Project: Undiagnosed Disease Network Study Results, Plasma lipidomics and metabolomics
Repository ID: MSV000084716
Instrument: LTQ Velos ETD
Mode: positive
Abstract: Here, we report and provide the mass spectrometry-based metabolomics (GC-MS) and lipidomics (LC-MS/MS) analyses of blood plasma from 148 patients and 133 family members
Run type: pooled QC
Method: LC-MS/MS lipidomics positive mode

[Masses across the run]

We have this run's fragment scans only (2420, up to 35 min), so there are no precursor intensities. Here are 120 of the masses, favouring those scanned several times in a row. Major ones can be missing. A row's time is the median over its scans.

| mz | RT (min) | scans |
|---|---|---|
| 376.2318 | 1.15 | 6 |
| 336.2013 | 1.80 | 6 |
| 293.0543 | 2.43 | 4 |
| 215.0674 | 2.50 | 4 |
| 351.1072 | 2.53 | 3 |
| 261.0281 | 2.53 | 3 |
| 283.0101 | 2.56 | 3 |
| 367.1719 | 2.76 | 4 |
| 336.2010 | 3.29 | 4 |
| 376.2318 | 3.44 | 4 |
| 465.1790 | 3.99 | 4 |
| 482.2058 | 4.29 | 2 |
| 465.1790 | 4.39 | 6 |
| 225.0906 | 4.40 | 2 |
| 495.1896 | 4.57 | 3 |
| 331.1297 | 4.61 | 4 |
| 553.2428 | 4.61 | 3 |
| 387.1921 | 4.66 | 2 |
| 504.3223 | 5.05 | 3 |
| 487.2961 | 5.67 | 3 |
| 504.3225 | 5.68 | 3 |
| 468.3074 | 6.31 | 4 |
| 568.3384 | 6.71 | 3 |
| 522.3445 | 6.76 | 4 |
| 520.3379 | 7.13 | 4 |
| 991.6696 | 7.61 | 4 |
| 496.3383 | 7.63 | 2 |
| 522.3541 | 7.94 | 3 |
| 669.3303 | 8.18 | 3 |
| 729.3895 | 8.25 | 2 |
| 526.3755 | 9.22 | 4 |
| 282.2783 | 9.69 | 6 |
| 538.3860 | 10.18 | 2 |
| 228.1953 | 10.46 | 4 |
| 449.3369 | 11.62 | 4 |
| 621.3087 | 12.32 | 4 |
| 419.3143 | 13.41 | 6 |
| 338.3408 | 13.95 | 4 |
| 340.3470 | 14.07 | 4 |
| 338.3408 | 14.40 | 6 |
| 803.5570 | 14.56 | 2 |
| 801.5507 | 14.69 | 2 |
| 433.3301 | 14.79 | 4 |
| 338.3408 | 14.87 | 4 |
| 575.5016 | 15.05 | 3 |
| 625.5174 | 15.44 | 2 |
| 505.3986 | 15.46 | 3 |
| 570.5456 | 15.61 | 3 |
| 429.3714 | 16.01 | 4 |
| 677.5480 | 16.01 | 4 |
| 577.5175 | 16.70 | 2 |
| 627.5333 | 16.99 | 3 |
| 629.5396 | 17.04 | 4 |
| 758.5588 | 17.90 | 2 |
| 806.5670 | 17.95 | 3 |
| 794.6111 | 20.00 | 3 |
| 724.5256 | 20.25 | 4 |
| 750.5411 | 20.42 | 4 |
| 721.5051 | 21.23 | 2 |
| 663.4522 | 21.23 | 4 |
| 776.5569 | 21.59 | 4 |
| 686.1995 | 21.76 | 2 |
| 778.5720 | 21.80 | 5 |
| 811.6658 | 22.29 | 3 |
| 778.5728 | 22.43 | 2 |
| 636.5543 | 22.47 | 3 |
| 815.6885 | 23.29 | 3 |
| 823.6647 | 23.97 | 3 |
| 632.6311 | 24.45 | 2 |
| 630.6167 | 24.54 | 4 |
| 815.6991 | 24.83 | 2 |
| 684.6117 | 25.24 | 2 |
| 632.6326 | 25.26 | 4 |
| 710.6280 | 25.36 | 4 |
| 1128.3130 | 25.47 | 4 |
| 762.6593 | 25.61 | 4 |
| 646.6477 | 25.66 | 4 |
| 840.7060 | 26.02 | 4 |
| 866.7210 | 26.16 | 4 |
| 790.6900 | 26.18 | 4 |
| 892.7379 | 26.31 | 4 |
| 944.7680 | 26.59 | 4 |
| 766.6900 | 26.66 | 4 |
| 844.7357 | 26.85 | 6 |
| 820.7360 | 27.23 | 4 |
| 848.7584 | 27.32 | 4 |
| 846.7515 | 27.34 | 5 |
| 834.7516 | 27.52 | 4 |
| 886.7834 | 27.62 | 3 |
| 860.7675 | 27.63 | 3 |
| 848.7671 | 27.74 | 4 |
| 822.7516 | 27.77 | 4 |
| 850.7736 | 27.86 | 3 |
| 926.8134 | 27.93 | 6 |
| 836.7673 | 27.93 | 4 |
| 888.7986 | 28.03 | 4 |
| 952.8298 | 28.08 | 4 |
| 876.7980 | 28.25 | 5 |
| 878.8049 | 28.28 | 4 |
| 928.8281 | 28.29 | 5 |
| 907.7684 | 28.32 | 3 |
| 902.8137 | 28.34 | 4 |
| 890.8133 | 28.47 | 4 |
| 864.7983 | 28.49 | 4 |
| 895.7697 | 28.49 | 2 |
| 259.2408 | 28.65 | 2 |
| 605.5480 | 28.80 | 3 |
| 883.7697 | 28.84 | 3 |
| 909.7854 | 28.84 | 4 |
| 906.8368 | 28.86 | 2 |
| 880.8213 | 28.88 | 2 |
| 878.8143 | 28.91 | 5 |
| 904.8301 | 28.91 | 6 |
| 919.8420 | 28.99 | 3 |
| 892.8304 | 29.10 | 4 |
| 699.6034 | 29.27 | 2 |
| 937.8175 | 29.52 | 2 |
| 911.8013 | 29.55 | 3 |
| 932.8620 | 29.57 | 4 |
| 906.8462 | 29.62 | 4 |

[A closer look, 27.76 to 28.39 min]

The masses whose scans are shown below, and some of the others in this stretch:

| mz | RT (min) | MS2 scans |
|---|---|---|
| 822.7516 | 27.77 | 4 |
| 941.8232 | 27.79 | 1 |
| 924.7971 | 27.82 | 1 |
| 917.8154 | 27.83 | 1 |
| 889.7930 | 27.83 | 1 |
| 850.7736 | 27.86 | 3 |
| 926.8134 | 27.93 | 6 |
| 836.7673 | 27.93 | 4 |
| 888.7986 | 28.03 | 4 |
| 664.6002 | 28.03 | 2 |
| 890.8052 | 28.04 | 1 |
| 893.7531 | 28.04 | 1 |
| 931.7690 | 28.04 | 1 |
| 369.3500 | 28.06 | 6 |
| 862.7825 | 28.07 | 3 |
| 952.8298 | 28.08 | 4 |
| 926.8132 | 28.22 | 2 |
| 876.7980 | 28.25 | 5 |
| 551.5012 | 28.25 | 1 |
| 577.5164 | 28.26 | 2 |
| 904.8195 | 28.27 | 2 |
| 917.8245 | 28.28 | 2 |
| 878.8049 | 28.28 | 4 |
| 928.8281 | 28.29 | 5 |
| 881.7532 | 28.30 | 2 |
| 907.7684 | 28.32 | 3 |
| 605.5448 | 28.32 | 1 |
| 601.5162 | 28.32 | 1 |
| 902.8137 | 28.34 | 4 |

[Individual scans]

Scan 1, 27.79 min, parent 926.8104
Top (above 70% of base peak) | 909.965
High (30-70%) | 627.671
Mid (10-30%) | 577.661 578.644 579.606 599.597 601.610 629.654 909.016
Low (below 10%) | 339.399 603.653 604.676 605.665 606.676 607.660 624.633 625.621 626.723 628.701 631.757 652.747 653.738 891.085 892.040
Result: Tentative composition C59H108NO6+. This scan alone may not settle the call.

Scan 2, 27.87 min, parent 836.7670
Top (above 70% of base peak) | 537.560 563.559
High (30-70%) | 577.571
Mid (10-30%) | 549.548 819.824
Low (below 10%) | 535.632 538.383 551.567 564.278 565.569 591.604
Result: Tentative composition C52H102NO6+. This scan alone may not settle the call.

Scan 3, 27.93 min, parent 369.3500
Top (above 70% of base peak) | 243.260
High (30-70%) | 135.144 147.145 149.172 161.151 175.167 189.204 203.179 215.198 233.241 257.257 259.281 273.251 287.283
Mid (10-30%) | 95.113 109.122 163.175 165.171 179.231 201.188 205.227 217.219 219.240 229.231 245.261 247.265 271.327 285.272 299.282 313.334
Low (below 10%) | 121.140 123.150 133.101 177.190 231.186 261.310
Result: Tentative composition C27H45+. This scan alone may not settle the call. Some main peaks are unassigned, so the spectrum may be mixed.

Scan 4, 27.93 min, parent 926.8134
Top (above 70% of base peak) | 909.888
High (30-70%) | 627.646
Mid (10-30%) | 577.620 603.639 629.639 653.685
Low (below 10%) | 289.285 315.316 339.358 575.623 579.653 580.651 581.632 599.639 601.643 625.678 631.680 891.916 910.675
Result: Tentative composition C59H108NO6+. This scan alone may not settle the call. Some main peaks are unassigned, so the spectrum may be mixed.

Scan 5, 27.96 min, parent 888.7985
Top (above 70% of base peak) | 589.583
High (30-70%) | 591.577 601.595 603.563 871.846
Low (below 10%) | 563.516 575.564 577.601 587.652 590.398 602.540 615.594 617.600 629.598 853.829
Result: Tentative composition C56H106NO6+. This scan alone may not settle the call.

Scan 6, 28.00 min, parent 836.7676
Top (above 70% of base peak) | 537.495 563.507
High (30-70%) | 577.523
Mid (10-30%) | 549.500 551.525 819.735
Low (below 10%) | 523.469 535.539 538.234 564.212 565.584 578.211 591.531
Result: Tentative composition C52H102NO6+. This scan alone may not settle the call.

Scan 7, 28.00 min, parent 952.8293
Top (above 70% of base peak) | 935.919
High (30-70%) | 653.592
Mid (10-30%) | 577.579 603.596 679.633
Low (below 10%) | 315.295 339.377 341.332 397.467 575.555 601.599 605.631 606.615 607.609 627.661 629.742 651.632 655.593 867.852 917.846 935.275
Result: Tentative composition C61H110NO6+.

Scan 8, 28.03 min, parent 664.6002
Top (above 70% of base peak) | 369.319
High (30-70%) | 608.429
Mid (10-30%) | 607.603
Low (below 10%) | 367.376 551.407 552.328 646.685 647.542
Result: Tentative composition C45H78NO2+. This scan alone may not settle the call.

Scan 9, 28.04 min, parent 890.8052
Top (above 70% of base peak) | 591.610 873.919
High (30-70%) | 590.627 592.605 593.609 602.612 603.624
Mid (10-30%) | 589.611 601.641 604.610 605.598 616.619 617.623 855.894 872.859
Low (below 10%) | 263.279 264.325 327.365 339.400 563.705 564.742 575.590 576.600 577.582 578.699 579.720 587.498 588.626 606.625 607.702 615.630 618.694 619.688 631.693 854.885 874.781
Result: Composition C56H106NO6+; not identified further. What was isolated is the M+2 isotope of that ion.

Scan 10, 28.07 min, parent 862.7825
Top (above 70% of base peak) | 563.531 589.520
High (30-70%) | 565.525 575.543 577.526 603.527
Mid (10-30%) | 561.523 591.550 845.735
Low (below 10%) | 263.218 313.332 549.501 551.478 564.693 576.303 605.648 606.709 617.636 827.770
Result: Composition C54H104NO6+; not identified further. This scan alone may not settle the call.

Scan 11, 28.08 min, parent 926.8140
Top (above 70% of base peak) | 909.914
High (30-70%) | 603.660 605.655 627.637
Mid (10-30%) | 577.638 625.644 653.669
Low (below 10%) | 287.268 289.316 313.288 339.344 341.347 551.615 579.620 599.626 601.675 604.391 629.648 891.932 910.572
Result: Tentative composition C59H108NO6+.

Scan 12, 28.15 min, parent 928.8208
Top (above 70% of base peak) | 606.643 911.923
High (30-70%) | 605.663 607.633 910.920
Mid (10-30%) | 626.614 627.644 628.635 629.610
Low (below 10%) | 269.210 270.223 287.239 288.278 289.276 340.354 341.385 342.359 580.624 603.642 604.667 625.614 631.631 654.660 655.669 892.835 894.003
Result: Tentative composition C59H108NO6+. What was isolated is the M+2 isotope of that ion.

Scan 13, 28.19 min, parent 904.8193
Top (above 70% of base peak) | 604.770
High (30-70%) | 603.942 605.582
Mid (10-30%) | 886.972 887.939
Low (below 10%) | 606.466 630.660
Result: Tentative composition C57H108NO6+. What was isolated is the M+2 isotope of that ion.

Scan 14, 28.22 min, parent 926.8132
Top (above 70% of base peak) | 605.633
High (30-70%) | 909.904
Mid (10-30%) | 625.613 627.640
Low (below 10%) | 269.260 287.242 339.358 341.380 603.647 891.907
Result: Tentative composition C59H108NO6+. This scan alone may not settle the call.

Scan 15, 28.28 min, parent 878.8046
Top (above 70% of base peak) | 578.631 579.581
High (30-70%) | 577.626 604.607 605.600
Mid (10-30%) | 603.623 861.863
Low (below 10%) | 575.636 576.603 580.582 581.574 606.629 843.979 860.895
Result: Tentative composition C55H106NO6+. What was isolated is the M+2 isotope of that ion.

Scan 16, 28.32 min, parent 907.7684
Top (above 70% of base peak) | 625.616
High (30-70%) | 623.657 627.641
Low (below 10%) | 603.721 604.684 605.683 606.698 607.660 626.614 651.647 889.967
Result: Composition C57H104NaO6+; not identified further. This scan alone may not settle the call.

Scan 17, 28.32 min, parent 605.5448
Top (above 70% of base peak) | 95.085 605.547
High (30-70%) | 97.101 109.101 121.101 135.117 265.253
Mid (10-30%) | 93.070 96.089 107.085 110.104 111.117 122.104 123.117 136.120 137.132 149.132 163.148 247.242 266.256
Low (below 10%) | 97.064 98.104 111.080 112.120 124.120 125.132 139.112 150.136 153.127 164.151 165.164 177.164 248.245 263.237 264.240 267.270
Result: Small ions: 165.164 C12H21+, 163.148 C12H19+, 153.127 C10H17O+, 149.132 C11H17+, 139.112 C9H15O+, 137.132 C10H17+, 135.117 C10H15+, 125.132 C9H17+, 123.117 C9H15+, 121.101 C9H13+, 111.117 C8H15+, 109.101 C8H13+, 107.085 C8H11+, 97.101 C7H13+, 95.085 C7H11+, 93.070 C7H9+. Formula: undetermined. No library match.

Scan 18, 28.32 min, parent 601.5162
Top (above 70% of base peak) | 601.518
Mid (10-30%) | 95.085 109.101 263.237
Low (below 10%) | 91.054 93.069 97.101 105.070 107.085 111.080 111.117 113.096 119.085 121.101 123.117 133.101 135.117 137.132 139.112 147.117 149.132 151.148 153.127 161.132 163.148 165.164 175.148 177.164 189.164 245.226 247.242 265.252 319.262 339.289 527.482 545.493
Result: Likely formula C39H70O5 ([M+H-H2O]+, ion C39H69O4+). Estimated probability 0.85.
Peak formulas, by exact mass: 601.518 C39H69O4+ precursor; 545.493 C36H65O3+ loss of C3H4O; 527.482 C36H63O2+ loss of C3H6O2; 339.289 C21H39O3+; 319.262 C21H35O2+; 265.252 C18H33O+; 263.237 C18H31O+; 247.242 C18H31+; 245.226 C18H29+; 189.164 C14H21+; 177.164 C13H21+; 175.148 C13H19+; 165.164 C12H21+; 163.148 C12H19+; 161.132 C12H17+; 153.127 C10H17O+; 151.148 C11H19+; 149.132 C11H17+; 147.117 C11H15+; 139.112 C9H15O+; 137.132 C10H17+; 135.117 C10H15+; 133.101 C10H13+; 123.117 C9H15+; 121.101 C9H13+; 119.085 C9H11+; 113.096 C7H13O+; 111.117 C8H15+; 111.080 C7H11O+; 109.101 C8H13+; 107.085 C8H11+; 105.070 C8H9+; 97.101 C7H13+; 95.085 C7H11+; 93.069 C7H9+; 91.054 C7H7+

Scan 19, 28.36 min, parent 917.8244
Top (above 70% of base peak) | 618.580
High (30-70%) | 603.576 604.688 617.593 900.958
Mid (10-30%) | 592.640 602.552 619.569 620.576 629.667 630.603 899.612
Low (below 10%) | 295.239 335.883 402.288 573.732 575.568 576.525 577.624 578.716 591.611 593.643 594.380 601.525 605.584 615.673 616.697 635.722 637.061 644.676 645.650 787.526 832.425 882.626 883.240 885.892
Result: Tentative composition C57H109N2O6+. This ion alone may not settle the call.

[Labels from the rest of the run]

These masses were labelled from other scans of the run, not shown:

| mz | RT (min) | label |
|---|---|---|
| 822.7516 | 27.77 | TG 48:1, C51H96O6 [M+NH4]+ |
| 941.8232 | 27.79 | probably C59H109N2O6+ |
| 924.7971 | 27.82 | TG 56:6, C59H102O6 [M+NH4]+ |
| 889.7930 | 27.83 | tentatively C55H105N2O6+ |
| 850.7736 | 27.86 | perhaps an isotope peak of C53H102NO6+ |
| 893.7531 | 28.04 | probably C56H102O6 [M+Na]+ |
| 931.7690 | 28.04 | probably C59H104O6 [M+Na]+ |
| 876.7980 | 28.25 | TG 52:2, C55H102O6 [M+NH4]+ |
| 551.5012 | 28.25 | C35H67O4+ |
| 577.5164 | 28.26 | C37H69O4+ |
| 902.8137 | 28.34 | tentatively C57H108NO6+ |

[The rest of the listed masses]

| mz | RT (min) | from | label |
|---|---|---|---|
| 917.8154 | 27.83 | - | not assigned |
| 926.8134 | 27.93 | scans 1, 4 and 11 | tentatively C59H108NO6+ |
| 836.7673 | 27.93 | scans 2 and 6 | tentatively C52H102NO6+ |
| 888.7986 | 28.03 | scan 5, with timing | probably [M+NH4]+ of the molecule that gives 893.7531 (C56H102O6) |
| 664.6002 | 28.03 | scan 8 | tentatively C45H78NO2+ |
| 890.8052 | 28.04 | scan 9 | perhaps an isotope peak of C56H106NO6+ |
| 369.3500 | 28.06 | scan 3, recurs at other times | tentatively C27H45+ (the spectrum may be mixed) (perhaps background, or a peak's tail) |
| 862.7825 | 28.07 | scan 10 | probably C54H104NO6+ |
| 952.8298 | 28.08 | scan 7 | tentatively C61H110NO6+ |
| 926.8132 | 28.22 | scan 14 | tentatively C59H108NO6+ |
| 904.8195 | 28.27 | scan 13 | perhaps an isotope peak of C57H108NO6+ |
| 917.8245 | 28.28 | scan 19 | tentatively C57H109N2O6+ |
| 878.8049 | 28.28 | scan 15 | perhaps an isotope peak of C55H106NO6+ |
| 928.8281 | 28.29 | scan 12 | perhaps an isotope peak of C59H108NO6+ |
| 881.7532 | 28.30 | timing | probably [M+Na]+ of the molecule that gives 876.7980 (TG 52:2) |
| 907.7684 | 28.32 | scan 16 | probably C57H104NaO6+ |
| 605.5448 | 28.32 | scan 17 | not assigned |
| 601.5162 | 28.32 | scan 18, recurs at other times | probably C39H70O5 [M+H-H2O]+ (perhaps background, or a peak's tail) |

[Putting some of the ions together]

- At 28.04 min, 2 masses probably come from one molecule, C56H102O6: 893.7531 [M+Na]+ and 888.7986 [M+NH4]+.
- At 28.25 min, 2 masses probably come from one molecule, TG 52:2 (C55H102O6): 876.7980 [M+NH4]+ and 881.7532 [M+Na]+.